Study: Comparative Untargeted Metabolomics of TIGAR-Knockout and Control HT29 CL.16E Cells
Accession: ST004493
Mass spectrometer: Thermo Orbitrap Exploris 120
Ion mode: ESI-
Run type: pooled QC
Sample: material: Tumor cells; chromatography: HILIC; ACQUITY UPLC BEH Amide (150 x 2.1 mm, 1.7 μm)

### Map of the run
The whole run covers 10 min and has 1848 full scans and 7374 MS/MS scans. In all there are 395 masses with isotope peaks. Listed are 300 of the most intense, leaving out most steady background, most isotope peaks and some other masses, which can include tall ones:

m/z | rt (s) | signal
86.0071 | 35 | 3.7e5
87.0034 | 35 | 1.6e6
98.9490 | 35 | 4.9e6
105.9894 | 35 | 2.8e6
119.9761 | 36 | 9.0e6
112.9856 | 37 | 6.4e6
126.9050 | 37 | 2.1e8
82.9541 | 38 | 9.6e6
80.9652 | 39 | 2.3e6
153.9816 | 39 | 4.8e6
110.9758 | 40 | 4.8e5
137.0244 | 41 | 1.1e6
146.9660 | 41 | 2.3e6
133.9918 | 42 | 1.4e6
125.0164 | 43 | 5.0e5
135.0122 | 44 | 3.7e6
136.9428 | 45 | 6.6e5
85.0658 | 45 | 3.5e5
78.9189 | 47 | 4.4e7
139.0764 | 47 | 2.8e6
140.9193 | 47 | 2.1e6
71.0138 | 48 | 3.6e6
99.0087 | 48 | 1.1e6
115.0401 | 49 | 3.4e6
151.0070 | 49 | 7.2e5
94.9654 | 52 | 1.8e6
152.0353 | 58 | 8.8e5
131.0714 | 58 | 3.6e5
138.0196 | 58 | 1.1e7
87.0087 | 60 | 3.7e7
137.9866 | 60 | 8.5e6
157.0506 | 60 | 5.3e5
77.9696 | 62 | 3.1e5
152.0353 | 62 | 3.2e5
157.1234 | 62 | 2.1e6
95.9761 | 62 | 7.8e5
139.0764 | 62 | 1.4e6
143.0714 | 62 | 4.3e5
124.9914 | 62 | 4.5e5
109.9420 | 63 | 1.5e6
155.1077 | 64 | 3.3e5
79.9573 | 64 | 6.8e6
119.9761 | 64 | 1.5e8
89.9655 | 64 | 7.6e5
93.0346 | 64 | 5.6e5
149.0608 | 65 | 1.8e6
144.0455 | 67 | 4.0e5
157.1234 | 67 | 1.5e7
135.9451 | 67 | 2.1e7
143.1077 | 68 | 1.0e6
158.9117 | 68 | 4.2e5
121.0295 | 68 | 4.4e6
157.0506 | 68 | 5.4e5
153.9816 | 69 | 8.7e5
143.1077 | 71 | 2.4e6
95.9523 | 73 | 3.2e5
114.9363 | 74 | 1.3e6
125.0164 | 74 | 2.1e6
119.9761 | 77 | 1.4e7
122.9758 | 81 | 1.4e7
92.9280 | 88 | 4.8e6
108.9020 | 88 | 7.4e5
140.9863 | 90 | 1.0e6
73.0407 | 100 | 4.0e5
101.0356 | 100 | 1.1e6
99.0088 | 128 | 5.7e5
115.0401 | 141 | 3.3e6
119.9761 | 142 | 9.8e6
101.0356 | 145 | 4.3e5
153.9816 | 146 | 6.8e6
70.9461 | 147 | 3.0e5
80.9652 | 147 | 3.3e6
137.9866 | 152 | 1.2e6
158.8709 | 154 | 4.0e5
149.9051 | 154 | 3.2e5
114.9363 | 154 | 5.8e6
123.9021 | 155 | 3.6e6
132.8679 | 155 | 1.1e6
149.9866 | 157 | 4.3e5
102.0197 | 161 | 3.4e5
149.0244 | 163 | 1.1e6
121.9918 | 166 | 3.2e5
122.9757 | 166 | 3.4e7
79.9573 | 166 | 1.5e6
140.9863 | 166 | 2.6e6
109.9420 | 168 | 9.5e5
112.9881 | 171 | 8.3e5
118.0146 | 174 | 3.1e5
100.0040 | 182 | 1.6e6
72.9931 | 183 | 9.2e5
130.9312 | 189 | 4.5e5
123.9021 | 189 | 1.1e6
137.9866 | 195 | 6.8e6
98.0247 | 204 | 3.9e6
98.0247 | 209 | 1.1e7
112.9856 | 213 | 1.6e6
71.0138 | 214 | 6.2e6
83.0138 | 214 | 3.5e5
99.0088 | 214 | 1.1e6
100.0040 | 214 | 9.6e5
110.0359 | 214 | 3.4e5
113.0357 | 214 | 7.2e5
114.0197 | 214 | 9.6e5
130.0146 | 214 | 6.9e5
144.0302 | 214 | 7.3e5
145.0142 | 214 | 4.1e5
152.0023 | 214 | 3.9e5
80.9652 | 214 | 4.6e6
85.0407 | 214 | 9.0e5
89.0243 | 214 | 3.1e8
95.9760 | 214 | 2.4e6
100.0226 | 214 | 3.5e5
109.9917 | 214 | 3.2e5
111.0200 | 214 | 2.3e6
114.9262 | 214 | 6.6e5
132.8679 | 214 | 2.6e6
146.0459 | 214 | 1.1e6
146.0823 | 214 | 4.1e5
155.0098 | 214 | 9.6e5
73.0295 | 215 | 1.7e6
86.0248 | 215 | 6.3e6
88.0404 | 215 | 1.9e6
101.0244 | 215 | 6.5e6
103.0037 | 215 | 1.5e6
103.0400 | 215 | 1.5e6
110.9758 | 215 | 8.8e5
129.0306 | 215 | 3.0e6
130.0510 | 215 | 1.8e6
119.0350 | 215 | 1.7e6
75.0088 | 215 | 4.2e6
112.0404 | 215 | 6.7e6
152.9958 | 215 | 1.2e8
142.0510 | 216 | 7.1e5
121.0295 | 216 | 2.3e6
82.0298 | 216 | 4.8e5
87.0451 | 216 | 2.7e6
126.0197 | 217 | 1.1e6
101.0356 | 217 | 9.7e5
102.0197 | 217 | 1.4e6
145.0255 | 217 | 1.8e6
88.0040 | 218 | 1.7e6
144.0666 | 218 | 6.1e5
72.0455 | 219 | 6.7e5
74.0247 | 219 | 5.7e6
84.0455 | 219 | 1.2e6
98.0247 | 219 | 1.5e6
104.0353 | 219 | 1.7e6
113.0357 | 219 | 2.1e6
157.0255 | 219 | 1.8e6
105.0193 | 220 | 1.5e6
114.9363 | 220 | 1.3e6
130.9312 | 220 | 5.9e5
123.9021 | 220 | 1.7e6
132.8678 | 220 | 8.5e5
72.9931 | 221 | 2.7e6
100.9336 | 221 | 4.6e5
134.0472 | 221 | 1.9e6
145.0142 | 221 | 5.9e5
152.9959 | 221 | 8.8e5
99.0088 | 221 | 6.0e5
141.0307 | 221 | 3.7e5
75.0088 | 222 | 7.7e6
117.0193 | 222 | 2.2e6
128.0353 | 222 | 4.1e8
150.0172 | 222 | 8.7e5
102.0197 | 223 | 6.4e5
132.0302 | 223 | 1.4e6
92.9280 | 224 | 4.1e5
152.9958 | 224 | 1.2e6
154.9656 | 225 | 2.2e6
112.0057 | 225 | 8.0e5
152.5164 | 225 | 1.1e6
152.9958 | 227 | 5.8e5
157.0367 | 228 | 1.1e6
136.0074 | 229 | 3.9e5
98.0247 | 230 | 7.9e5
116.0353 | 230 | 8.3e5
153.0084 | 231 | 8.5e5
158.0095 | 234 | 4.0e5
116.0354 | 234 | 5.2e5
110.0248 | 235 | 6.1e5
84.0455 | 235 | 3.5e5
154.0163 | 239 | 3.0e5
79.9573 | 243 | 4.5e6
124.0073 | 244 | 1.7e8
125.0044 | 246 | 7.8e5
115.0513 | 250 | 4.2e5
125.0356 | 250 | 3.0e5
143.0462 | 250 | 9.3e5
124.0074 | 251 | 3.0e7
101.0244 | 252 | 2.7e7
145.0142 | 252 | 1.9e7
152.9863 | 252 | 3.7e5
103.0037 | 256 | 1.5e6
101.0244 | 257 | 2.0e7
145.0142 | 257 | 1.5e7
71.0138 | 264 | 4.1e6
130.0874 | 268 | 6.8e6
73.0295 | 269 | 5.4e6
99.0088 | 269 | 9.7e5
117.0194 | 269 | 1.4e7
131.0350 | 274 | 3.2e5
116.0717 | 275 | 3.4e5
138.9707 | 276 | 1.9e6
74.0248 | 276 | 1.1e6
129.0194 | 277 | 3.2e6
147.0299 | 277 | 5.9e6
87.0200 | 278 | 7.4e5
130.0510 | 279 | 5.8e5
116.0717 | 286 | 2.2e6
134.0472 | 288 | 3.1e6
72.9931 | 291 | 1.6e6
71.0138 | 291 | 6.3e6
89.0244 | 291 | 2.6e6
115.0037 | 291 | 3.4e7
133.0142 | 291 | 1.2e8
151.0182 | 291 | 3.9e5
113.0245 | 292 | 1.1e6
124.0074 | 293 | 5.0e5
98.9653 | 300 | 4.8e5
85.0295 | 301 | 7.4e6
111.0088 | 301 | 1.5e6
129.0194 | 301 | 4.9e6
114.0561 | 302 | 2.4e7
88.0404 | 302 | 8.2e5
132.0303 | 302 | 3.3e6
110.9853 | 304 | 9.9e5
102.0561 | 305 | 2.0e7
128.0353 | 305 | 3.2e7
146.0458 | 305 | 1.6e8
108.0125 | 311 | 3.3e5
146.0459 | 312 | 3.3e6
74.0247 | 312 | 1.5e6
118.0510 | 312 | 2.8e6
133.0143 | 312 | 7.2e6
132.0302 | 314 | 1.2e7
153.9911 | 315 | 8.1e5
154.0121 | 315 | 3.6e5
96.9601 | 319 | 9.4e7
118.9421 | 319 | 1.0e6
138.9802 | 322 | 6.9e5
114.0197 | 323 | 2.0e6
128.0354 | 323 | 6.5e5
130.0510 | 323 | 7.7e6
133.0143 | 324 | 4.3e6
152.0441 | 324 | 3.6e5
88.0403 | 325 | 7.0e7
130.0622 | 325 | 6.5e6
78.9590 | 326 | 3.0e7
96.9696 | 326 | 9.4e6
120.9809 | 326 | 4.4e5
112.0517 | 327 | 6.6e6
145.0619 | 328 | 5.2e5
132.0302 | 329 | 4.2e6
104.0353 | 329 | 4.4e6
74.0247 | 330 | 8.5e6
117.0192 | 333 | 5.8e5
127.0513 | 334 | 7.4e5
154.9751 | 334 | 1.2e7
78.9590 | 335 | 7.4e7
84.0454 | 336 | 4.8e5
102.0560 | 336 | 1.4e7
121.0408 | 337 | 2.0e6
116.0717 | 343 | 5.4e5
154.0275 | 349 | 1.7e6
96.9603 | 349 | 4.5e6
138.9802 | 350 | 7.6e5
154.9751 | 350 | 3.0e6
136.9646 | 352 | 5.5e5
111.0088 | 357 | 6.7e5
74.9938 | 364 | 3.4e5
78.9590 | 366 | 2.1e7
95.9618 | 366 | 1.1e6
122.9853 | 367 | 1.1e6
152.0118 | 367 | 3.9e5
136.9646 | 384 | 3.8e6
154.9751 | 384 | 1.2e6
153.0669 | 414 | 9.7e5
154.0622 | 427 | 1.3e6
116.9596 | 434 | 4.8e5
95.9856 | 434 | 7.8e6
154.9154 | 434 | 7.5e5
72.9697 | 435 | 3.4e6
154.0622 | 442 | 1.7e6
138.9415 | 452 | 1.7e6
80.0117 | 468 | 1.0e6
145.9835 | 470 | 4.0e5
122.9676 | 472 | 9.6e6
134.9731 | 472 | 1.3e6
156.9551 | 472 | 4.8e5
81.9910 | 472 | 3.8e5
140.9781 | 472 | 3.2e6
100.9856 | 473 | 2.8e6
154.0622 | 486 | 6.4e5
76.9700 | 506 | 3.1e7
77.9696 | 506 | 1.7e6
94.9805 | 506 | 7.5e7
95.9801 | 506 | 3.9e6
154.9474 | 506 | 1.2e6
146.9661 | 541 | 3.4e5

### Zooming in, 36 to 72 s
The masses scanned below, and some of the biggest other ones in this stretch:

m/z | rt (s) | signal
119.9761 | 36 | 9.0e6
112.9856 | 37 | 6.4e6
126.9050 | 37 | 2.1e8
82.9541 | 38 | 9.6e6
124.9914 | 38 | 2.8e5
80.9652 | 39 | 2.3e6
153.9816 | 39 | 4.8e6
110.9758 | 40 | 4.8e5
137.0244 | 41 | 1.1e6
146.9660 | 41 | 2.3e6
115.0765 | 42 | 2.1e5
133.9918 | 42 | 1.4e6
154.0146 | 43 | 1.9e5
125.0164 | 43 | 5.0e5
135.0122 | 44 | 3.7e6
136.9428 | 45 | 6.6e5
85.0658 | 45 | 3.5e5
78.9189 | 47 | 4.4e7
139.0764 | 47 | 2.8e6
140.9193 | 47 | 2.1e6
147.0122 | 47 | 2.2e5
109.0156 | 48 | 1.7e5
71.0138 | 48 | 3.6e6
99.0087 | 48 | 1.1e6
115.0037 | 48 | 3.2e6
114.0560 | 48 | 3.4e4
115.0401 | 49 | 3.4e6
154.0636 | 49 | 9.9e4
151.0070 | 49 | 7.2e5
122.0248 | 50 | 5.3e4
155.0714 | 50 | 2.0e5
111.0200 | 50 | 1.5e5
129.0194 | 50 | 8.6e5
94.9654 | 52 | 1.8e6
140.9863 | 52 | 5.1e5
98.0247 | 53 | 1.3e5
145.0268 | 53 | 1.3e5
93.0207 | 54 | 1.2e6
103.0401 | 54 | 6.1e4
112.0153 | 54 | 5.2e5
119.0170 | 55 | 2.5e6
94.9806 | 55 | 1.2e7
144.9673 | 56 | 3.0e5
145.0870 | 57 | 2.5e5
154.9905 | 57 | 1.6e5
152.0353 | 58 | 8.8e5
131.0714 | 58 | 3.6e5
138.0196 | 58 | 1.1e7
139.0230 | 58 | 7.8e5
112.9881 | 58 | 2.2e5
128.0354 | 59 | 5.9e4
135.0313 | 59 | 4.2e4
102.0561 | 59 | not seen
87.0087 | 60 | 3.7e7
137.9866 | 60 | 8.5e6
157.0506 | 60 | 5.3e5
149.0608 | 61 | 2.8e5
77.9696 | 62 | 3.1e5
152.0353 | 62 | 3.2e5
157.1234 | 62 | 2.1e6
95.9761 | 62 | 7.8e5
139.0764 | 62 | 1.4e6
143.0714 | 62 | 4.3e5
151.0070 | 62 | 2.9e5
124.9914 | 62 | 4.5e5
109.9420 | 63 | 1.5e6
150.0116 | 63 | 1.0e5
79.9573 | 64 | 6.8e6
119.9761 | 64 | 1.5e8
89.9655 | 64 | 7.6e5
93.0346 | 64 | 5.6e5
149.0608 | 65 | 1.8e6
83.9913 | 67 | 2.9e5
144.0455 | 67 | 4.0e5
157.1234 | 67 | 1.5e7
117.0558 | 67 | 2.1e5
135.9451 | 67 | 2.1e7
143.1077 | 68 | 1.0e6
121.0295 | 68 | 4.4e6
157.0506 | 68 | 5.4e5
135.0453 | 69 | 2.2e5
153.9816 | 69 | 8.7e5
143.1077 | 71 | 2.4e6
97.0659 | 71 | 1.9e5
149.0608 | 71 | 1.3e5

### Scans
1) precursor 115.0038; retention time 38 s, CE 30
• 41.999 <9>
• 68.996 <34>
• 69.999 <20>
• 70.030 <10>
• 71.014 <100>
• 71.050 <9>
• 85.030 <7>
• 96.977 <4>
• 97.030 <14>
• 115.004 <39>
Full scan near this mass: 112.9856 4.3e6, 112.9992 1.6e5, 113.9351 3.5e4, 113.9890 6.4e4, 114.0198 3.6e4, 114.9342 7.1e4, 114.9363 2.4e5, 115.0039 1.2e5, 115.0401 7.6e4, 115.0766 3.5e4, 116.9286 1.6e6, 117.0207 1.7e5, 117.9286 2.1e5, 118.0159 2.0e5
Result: The ion is C4H3O4-. (p = 1.00).
Fragment ions: 71.014 C3H3O2- (loss of CO2) | 115.004 C4H3O4- precursor

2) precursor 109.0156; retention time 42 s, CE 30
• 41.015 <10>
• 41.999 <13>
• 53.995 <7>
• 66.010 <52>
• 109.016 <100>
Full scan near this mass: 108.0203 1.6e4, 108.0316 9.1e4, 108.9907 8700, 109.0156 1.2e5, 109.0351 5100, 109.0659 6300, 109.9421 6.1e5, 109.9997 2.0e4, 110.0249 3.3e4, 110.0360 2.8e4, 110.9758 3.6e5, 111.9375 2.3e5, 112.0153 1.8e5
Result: The ion is C3HN4O-. (p = 0.97).
Fragment ions: 41.999 CNO- (loss of C2HN3) | 109.016 C3HN4O- precursor

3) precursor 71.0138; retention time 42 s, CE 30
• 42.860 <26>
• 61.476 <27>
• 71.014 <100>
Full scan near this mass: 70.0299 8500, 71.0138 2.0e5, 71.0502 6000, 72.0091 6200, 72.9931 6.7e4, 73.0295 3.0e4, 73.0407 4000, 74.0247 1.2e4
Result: The ion is C3H3O2-. This scan alone may not settle the call.

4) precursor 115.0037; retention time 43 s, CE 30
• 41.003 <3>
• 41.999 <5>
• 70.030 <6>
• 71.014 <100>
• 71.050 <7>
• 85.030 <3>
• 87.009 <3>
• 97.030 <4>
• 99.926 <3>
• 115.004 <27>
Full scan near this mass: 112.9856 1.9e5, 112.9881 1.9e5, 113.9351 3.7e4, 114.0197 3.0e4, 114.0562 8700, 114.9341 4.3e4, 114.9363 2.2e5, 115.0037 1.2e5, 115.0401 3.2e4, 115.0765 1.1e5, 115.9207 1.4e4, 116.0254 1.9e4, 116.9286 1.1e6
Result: The ion is C4H3O4-. (p = 1.00).
Fragment ions: 71.014 C3H3O2- (loss of CO2) | 115.004 C4H3O4- precursor

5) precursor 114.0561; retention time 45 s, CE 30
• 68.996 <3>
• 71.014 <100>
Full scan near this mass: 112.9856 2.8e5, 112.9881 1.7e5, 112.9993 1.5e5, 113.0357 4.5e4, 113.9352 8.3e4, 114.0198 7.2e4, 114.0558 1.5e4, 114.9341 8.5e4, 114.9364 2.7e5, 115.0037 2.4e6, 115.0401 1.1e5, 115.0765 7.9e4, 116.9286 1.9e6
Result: The ion is C5H8NO2-. (p = 1.00).
Fragment ions: 71.014 C3H3O2- (loss of C2H5N)

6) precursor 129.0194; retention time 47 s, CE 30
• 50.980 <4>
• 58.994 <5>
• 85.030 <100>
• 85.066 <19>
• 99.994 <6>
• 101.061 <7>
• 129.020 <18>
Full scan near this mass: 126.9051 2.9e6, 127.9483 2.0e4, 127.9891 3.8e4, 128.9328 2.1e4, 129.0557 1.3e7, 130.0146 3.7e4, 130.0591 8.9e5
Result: Ion C5H5O4-, likely [M-H]- of C5H6O4; structure open. (p = 0.98).
Structure candidates for C5H6O4 [M-H]-, most likely first: Itaconic acid, C=C(CC(=O)O)C(=O)O, p=29% | 2-(4-oxooxetan-2-yl)acetic acid, O=C(O)CC1CC(=O)O1, p=4% | O=C1CCC(C(=O)O)O1, p=3% | other, p=64%
Fragment ions: 85.030 C4H5O2- (loss of CO2) | 129.020 C5H5O4- precursor

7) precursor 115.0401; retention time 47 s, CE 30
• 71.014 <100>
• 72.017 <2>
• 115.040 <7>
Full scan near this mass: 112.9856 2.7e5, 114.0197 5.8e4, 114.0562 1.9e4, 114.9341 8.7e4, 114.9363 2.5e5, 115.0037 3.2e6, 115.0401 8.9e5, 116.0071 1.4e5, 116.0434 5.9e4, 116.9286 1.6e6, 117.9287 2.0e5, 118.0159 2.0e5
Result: Ion C5H7O3-, likely [M-H]- of C5H8O3; structure open. (p = 0.98).
Structure candidates for C5H8O3 [M-H]-, most likely first: 3-ethenoxypropanoic acid, C=COCCC(=O)O, p=6% | 3-hydroxycyclobutane-1-carboxylic acid, O=C(O)C1CC(O)C1, p=5% | 4-methyloxetane-2-carboxylic acid, CC1CC(C(=O)O)O1, p=4% | 3-hydroxy-2-methylidenebutanoic acid, C=C(C(=O)O)C(C)O, p=3% | other, p=82%
Fragment ions: 71.014 C3H3O2- (loss of C2H4O) | 115.040 C5H7O3- precursor

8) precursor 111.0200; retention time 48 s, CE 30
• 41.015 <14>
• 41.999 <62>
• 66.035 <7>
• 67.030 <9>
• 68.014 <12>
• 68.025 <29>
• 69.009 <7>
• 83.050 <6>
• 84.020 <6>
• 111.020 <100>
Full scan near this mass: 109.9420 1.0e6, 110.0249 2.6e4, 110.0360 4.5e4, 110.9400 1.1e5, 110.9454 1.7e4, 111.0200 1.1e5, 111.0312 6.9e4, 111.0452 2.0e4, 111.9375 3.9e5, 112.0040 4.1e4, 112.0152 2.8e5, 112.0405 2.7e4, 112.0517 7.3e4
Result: The ion is C4H3N2O2-. (p = 1.00).
Fragment ions: 41.999 CNO- (loss of C3H3NO) | 67.030 C3H3N2- (loss of CO2) | 68.014 C3H2NO- (loss of HNCO) | 69.009 C2HN2O- (loss of C2H2O) | 111.020 C4H3N2O2- precursor

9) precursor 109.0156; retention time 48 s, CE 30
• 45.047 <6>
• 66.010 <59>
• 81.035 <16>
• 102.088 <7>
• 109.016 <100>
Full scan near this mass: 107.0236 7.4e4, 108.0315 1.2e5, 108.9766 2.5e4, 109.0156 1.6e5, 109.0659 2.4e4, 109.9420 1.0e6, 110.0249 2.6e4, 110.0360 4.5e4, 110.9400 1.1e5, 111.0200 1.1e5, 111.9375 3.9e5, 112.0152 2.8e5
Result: Ion C3HN4O-, likely [M-H]- of C3H2N4O; structure open. (p = 0.90)

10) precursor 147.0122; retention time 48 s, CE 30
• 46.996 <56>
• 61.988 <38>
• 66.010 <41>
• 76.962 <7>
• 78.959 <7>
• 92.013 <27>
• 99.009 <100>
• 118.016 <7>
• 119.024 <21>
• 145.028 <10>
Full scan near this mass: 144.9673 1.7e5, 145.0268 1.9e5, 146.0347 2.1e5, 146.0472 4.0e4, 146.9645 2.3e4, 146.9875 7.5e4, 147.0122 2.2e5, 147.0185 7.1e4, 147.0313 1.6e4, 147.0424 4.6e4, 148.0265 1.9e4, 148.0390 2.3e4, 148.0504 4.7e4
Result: The ion is C5H7O3S-. (p = 0.91).
Fragment ions: 46.996 CH3S- | 99.009 C4H3O3- (loss of CH4S)

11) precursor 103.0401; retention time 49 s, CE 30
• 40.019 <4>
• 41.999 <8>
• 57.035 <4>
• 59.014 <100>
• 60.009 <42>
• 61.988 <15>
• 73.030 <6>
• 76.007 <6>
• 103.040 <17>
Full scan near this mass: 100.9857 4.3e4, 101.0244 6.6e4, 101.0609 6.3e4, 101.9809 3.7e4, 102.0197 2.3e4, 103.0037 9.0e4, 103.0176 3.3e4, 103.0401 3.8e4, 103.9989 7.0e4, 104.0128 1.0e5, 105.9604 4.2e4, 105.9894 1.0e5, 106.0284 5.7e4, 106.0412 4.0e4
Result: The ion is C4H7O3-. (p = 1.00).
Fragment ions: 57.035 C3H5O- (loss of CH2O2) | 59.014 C2H3O2- (loss of C2H4O) | 73.030 C3H5O2- (loss of CH2O) | 103.040 C4H7O3- precursor

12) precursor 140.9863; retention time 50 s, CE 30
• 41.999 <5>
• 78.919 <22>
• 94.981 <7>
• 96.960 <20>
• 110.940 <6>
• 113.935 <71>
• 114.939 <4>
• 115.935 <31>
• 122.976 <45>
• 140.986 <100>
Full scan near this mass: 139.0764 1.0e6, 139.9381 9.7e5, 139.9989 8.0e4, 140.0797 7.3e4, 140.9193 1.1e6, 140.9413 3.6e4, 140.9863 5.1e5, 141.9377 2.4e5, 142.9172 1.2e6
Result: Best ion formula, uncertain: C2H5O5S-. The spectrum may be mixed.

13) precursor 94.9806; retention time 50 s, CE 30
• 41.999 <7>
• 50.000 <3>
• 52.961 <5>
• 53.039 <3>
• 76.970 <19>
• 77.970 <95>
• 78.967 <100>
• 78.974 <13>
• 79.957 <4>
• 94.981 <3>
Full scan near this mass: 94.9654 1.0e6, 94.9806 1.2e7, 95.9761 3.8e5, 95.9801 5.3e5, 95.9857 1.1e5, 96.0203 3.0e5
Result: The ion is CH3O3S-. May be an in-source fragment. Some main peaks are unassigned, so the spectrum may be mixed.

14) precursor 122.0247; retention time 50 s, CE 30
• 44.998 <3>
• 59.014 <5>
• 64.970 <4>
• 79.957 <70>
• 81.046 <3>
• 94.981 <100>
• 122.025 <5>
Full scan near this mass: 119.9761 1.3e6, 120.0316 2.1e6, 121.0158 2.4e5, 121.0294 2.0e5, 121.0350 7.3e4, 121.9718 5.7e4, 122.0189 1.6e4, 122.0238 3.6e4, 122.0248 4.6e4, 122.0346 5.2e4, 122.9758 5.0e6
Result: Best ion formula, uncertain: C6H4NO2-. Some main peaks are unassigned, so the spectrum may be mixed. The spectrum may be mixed.

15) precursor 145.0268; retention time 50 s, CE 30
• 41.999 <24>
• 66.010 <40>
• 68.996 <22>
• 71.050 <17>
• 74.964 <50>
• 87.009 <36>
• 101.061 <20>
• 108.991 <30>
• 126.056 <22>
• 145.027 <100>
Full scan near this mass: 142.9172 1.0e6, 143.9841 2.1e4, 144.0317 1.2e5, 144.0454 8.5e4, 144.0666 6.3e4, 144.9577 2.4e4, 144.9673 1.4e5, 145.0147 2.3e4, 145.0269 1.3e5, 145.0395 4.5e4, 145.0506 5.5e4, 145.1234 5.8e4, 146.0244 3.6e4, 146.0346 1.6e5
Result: Fragments with one fitting formula: 87.009 C3H3O3-. No formula scored well. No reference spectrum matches. The spectrum may be mixed.

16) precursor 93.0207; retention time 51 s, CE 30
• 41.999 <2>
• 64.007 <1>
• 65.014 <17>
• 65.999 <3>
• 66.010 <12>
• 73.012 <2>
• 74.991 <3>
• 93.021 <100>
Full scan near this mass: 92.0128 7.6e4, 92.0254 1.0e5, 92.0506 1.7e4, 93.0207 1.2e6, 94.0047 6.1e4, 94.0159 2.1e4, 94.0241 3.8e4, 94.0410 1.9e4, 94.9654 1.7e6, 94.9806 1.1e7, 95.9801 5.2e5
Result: Ion C3HN4-, likely [M-H]- of C3H2N4; structure open.

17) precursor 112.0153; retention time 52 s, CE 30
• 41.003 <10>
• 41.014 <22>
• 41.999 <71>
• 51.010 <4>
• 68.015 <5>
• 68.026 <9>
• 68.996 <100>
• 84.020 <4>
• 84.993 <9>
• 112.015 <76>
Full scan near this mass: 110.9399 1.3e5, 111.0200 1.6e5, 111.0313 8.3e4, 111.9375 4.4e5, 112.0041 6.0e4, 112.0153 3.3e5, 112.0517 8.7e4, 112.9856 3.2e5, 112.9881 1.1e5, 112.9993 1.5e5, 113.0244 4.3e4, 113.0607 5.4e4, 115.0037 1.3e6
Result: Ion C3H2N3O2-, likely [M-H]- of C3H3N3O2; structure open. (p = 0.99) The spectrum may be mixed.
Structure candidates for C3H3N3O2 [M-H]-, most likely first: 2H-1,2,4-triazine-3,5-dione, O=c1cn[nH]c(=O)[nH]1, p=14% | 2-amino-1H-imidazole-4,5-dione, NC1=NC(=O)C(=O)N1, p=7% | 1H-1,3,5-triazine-2,4-dione, O=c1nc[nH]c(=O)[nH]1, p=5% | other, p=74%
Fragment ions: 41.003 C2HO- (loss of CHN3O) | 41.999 CNO- (loss of C2H2N2O) | 112.015 C3H2N3O2- precursor

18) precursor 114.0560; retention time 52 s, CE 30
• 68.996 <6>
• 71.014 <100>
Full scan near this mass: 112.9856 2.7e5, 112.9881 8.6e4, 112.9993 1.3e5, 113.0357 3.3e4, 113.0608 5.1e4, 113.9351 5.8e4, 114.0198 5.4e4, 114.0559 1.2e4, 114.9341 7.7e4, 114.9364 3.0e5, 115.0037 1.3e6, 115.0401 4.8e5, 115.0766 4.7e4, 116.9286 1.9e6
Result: The ion is C5H8NO2-. (p = 1.00).
Fragment ions: 71.014 C3H3O2- (loss of C2H5N)

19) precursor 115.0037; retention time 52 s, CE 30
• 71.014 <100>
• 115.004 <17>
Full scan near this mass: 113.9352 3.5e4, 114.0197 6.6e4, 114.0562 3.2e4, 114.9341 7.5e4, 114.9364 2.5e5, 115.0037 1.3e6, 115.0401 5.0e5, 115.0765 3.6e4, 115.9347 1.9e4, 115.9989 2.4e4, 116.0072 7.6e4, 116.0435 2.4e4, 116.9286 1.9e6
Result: The ion is C4H3O4-. (p = 1.00).
Fragment ions: 71.014 C3H3O2- (loss of CO2) | 115.004 C4H3O4- precursor

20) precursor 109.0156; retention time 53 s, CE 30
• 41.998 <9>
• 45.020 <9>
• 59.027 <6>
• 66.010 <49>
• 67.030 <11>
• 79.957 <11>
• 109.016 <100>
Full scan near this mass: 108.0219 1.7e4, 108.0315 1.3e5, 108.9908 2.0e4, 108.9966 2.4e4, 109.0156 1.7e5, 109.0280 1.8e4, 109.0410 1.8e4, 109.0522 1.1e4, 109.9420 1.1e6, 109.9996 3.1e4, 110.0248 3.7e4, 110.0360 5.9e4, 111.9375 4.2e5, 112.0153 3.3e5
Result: Ion C3HN4O-, likely [M-H]- of C3H2N4O; structure open. This scan alone may not settle the call. (p = 0.84).
Fragment ions: 41.998 CNO- (loss of C2HN3) | 109.016 C3HN4O- precursor

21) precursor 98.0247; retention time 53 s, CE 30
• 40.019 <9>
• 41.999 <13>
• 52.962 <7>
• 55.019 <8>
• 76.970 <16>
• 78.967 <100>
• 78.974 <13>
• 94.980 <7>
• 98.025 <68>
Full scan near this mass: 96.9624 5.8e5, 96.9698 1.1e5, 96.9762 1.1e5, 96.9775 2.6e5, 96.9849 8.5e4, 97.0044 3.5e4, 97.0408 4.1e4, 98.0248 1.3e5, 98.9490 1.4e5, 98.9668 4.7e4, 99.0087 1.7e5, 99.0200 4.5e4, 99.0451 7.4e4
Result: Best ion formula, uncertain: C4H4NO2-.

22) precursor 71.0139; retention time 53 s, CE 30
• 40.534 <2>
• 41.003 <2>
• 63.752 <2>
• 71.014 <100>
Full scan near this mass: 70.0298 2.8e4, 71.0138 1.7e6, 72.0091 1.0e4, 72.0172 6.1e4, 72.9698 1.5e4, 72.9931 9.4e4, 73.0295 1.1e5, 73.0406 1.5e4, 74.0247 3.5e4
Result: The ion is C3H3O2-. This scan alone may not settle the call.

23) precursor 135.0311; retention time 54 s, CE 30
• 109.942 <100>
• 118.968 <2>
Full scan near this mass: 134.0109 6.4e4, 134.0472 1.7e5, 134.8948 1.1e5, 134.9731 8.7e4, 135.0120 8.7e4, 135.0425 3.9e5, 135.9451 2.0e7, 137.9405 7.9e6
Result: Best ion formula, uncertain: C5H3N4O-. Some main peaks are unassigned, so the spectrum may be mixed. The spectrum may be mixed.

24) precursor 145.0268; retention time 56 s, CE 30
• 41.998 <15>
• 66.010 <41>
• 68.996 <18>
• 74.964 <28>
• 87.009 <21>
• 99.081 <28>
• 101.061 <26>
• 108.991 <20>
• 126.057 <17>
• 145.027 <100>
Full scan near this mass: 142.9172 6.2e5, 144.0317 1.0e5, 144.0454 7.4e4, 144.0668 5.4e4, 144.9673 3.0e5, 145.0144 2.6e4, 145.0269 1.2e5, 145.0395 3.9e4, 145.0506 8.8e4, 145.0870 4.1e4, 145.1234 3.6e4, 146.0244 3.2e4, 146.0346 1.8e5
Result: Fragments with one fitting formula: 87.009 C3H3O3-. No formula scored well. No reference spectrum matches. The spectrum may be mixed.

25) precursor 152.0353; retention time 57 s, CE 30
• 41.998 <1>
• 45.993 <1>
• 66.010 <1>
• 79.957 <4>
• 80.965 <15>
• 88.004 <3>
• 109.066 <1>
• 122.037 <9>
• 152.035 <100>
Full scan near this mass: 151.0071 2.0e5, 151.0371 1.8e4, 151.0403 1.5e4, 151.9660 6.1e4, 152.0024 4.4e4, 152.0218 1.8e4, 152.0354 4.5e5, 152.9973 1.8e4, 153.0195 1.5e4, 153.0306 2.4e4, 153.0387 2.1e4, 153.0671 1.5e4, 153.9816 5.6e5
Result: The ion is C7H6NO3-.

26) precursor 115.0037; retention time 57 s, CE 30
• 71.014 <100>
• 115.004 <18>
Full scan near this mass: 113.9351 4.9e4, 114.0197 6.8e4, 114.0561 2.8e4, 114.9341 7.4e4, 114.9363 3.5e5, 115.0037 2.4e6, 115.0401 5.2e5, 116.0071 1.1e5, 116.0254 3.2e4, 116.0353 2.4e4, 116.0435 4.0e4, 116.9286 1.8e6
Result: The ion is C4H3O4-. (p = 1.00).
Fragment ions: 71.014 C3H3O2- (loss of CO2) | 115.004 C4H3O4- precursor

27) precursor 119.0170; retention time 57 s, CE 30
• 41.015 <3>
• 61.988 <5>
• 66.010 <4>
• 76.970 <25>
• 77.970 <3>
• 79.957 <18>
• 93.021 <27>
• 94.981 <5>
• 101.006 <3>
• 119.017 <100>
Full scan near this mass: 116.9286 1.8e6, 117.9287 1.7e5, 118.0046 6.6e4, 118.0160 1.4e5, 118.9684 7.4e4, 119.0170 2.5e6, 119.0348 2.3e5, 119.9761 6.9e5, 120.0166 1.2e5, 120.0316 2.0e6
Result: Mass differences fit H2O to 101.006, C3H6 to 76.970. No formula scored well. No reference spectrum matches.

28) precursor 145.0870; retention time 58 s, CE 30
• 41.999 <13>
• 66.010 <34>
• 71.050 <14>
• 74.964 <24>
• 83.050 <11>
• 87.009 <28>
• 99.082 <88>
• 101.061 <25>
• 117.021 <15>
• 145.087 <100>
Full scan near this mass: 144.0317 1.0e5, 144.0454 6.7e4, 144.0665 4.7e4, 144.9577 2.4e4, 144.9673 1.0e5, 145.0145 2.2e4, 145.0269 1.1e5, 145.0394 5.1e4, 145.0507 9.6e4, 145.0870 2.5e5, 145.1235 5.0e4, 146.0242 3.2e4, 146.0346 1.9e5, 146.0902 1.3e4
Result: The ion is C7H13O3-. (p = 0.97).
Fragment ions: 71.050 C4H7O- (loss of C3H6O2) | 83.050 C5H7O- (loss of C2H6O2) | 87.009 C3H3O3- (loss of C4H10) | 99.082 C6H11O- (loss of CH2O2) | 101.061 C5H9O2- (loss of C2H4O) | 145.087 C7H13O3- precursor

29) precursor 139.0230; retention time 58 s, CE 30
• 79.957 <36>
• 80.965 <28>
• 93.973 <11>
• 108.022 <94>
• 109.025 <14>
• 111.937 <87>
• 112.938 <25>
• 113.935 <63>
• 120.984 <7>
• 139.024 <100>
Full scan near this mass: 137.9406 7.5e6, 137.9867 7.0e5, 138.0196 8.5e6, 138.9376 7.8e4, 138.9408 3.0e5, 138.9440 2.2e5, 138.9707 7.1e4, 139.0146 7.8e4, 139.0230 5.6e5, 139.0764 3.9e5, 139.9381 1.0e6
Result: Reads as inorganic or metal-containing ion. (p = 0.65) The spectrum may be mixed.

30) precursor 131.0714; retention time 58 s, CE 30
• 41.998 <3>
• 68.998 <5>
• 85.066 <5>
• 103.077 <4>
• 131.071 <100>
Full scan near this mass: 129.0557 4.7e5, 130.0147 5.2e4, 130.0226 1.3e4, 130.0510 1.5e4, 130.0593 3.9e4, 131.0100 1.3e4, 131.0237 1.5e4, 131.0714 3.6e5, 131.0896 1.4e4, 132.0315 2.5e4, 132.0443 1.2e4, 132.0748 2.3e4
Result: The ion is C6H11O3-. (p = 0.99).
Fragment ions: 68.998 C3HO2- | 85.066 C5H9O- (loss of CH2O2) | 103.077 C5H11O2- (loss of CO) | 131.071 C6H11O3- precursor

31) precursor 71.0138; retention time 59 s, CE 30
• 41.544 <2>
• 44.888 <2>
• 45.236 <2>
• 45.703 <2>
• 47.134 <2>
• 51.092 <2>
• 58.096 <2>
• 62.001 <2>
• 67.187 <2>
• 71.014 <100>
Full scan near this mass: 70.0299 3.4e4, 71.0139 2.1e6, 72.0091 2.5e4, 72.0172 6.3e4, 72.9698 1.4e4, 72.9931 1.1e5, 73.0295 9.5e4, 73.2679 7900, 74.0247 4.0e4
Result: Best ion formula, uncertain: C3H3O2-.

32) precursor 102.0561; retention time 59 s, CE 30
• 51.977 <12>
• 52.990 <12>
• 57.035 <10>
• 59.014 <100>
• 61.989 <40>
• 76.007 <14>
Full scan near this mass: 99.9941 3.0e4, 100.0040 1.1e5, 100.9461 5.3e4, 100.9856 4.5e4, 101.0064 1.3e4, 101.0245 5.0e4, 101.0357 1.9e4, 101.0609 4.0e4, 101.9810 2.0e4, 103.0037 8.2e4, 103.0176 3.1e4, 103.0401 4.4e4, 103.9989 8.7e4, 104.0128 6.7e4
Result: The ion is C4H8NO2-. (p = 0.99).
Fragment ions: 57.035 C3H5O- (loss of CH3NO) | 59.014 C2H3O2- (loss of C2H5N)

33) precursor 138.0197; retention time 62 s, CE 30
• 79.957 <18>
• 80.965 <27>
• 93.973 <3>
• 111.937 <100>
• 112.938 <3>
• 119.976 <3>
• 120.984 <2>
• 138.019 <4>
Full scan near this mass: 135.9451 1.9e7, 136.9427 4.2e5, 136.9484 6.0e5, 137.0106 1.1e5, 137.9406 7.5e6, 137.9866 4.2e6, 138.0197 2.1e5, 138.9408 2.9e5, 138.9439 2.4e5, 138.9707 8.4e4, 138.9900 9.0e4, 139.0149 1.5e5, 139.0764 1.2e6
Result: Reads as inorganic or metal-containing ion. (p = 0.80) The spectrum may be mixed.

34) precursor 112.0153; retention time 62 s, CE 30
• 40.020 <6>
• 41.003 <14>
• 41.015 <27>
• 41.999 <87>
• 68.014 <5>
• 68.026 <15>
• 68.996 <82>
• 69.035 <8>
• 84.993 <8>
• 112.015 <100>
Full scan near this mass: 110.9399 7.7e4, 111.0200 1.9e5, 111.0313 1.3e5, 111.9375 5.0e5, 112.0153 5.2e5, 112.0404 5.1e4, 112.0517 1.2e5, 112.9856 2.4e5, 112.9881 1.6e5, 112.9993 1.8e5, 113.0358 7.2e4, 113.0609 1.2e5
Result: Ion C3H2N3O2-, likely [M-H]- of C3H3N3O2; structure open. (p = 0.99).
Structure candidates for C3H3N3O2 [M-H]-, most likely first: 2H-1,2,4-triazine-3,5-dione, O=c1cn[nH]c(=O)[nH]1, p=14% | 2-amino-1H-imidazole-4,5-dione, NC1=NC(=O)C(=O)N1, p=7% | 1H-1,3,5-triazine-2,4-dione, O=c1nc[nH]c(=O)[nH]1, p=5% | other, p=74%
Fragment ions: 40.020 C2H2N- (loss of CN2O2) | 41.003 C2HO- (loss of CHN3O) | 41.999 CNO- (loss of C2H2N2O) | 112.015 C3H2N3O2- precursor

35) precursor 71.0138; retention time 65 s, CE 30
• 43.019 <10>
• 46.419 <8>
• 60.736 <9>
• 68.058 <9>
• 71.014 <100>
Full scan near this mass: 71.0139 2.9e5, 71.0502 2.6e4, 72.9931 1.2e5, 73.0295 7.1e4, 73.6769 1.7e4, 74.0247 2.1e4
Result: The ion is C3H3O2-. May be an in-source fragment.

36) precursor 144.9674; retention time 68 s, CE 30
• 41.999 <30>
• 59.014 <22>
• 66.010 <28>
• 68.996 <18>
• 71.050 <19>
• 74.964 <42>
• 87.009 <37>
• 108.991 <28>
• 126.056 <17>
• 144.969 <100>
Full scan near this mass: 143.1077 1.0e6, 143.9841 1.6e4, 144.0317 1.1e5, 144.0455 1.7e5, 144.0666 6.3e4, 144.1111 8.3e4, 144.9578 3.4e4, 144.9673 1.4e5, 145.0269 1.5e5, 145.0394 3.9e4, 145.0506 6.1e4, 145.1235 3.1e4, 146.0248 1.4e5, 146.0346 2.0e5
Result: Mass differences fit HCl to 108.991. No formula scored well. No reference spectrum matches. The spectrum may be mixed.

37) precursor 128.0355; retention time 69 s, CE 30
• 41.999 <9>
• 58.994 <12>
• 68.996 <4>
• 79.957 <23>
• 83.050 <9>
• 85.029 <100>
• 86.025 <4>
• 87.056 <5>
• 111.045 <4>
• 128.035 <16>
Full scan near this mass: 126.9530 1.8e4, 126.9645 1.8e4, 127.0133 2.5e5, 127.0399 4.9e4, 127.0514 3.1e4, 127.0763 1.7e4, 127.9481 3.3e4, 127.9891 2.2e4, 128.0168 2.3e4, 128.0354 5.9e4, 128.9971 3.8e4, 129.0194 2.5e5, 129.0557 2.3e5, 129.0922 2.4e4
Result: The ion is C5H6NO3-. (p = 1.00).
Fragment ions: 41.999 CNO- (loss of C4H6O2) | 85.029 C4H5O2- (loss of HNCO) | 86.025 C3H4NO2- (loss of C2H2O) | 128.035 C5H6NO3- precursor

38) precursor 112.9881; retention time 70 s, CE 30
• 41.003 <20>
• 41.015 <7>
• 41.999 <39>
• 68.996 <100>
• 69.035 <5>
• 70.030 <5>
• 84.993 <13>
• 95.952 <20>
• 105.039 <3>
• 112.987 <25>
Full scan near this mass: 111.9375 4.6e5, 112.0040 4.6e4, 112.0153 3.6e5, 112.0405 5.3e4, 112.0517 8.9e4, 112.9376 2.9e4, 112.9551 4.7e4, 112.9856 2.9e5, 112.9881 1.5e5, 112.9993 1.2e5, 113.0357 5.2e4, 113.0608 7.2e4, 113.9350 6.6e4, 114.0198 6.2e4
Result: Ion C4HO4-, likely [M-H]- of C4H2O4; structure open. The spectrum may be mixed.

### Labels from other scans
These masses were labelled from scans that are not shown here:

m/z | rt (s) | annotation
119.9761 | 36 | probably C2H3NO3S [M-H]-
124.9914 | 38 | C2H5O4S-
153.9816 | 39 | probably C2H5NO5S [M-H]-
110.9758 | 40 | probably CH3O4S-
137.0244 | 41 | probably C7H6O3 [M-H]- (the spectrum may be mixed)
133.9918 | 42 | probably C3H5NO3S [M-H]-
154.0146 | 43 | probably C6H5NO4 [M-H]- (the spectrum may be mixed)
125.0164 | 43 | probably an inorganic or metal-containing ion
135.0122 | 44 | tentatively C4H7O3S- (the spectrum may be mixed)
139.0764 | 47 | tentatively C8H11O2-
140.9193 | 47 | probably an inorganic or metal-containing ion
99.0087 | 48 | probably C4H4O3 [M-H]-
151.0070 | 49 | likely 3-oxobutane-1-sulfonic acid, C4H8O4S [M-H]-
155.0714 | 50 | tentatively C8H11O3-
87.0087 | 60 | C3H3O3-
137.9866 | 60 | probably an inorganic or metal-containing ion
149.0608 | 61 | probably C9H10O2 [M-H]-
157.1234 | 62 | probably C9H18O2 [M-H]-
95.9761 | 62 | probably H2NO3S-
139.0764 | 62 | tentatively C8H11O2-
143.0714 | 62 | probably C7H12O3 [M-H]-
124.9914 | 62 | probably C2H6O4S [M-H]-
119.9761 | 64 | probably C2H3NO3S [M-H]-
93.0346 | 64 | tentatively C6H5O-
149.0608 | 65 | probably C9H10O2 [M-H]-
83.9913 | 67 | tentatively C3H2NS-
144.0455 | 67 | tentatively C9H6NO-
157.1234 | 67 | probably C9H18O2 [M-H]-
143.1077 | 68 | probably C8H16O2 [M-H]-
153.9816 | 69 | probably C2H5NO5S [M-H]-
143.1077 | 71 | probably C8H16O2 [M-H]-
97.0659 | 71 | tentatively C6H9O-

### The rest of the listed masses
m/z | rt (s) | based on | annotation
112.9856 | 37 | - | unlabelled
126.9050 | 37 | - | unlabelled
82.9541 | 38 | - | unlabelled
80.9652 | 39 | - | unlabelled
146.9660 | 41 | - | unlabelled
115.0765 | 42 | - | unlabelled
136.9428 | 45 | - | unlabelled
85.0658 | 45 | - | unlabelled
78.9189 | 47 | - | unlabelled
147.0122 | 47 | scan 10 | C5H7O3S-
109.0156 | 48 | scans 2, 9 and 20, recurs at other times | probably C3H2N4O [M-H]- (perhaps background, or a peak's tail)
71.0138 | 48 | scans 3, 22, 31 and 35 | probably C3H3O2-
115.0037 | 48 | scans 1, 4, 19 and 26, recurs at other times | C4H3O4- (perhaps background, or a peak's tail)
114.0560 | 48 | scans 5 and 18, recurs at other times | C5H8NO2- (perhaps background, or a peak's tail)
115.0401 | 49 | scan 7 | probably C5H8O3 [M-H]-
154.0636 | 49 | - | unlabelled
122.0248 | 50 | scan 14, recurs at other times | tentatively C6H4NO2- (the spectrum may be mixed) (perhaps background, or a peak's tail)
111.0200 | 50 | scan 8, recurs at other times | C4H3N2O2- (perhaps background, or a peak's tail)
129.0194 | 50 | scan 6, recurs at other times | probably C5H6O4 [M-H]- (perhaps background, or a peak's tail)
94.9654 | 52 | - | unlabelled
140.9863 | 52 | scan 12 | tentatively C2H5O5S- (the spectrum may be mixed)
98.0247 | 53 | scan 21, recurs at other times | tentatively C4H4NO2- (perhaps background, or a peak's tail)
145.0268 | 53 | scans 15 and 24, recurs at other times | unlabelled (perhaps background, or a peak's tail)
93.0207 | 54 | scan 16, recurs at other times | probably C3H2N4 [M-H]- (perhaps background, or a peak's tail)
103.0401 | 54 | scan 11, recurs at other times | C4H7O3- (perhaps background, or a peak's tail)
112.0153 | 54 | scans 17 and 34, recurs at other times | probably C3H3N3O2 [M-H]- (the spectrum may be mixed) (perhaps background, or a peak's tail)
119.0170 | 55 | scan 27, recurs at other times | unlabelled (perhaps background, or a peak's tail)
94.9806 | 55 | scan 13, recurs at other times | probably CH3O3S- (the spectrum may be mixed) (perhaps background, or a peak's tail)
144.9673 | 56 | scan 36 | unlabelled
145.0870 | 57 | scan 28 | C7H13O3-
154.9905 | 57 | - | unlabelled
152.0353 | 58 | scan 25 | probably C7H6NO3-
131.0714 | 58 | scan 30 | C6H11O3-
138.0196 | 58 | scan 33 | probably an inorganic or metal-containing ion
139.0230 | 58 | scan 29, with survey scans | probably an isotope peak of 138.0196
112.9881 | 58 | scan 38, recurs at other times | probably C4H2O4 [M-H]- (the spectrum may be mixed) (perhaps background, or a peak's tail)
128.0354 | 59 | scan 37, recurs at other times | C5H6NO3- (perhaps background, or a peak's tail)
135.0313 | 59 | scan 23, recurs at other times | tentatively C5H3N4O- (the spectrum may be mixed) (perhaps background, or a peak's tail)
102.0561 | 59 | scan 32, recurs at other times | C4H8NO2- (not in the survey scan, so doubtful) (perhaps background, or a peak's tail)
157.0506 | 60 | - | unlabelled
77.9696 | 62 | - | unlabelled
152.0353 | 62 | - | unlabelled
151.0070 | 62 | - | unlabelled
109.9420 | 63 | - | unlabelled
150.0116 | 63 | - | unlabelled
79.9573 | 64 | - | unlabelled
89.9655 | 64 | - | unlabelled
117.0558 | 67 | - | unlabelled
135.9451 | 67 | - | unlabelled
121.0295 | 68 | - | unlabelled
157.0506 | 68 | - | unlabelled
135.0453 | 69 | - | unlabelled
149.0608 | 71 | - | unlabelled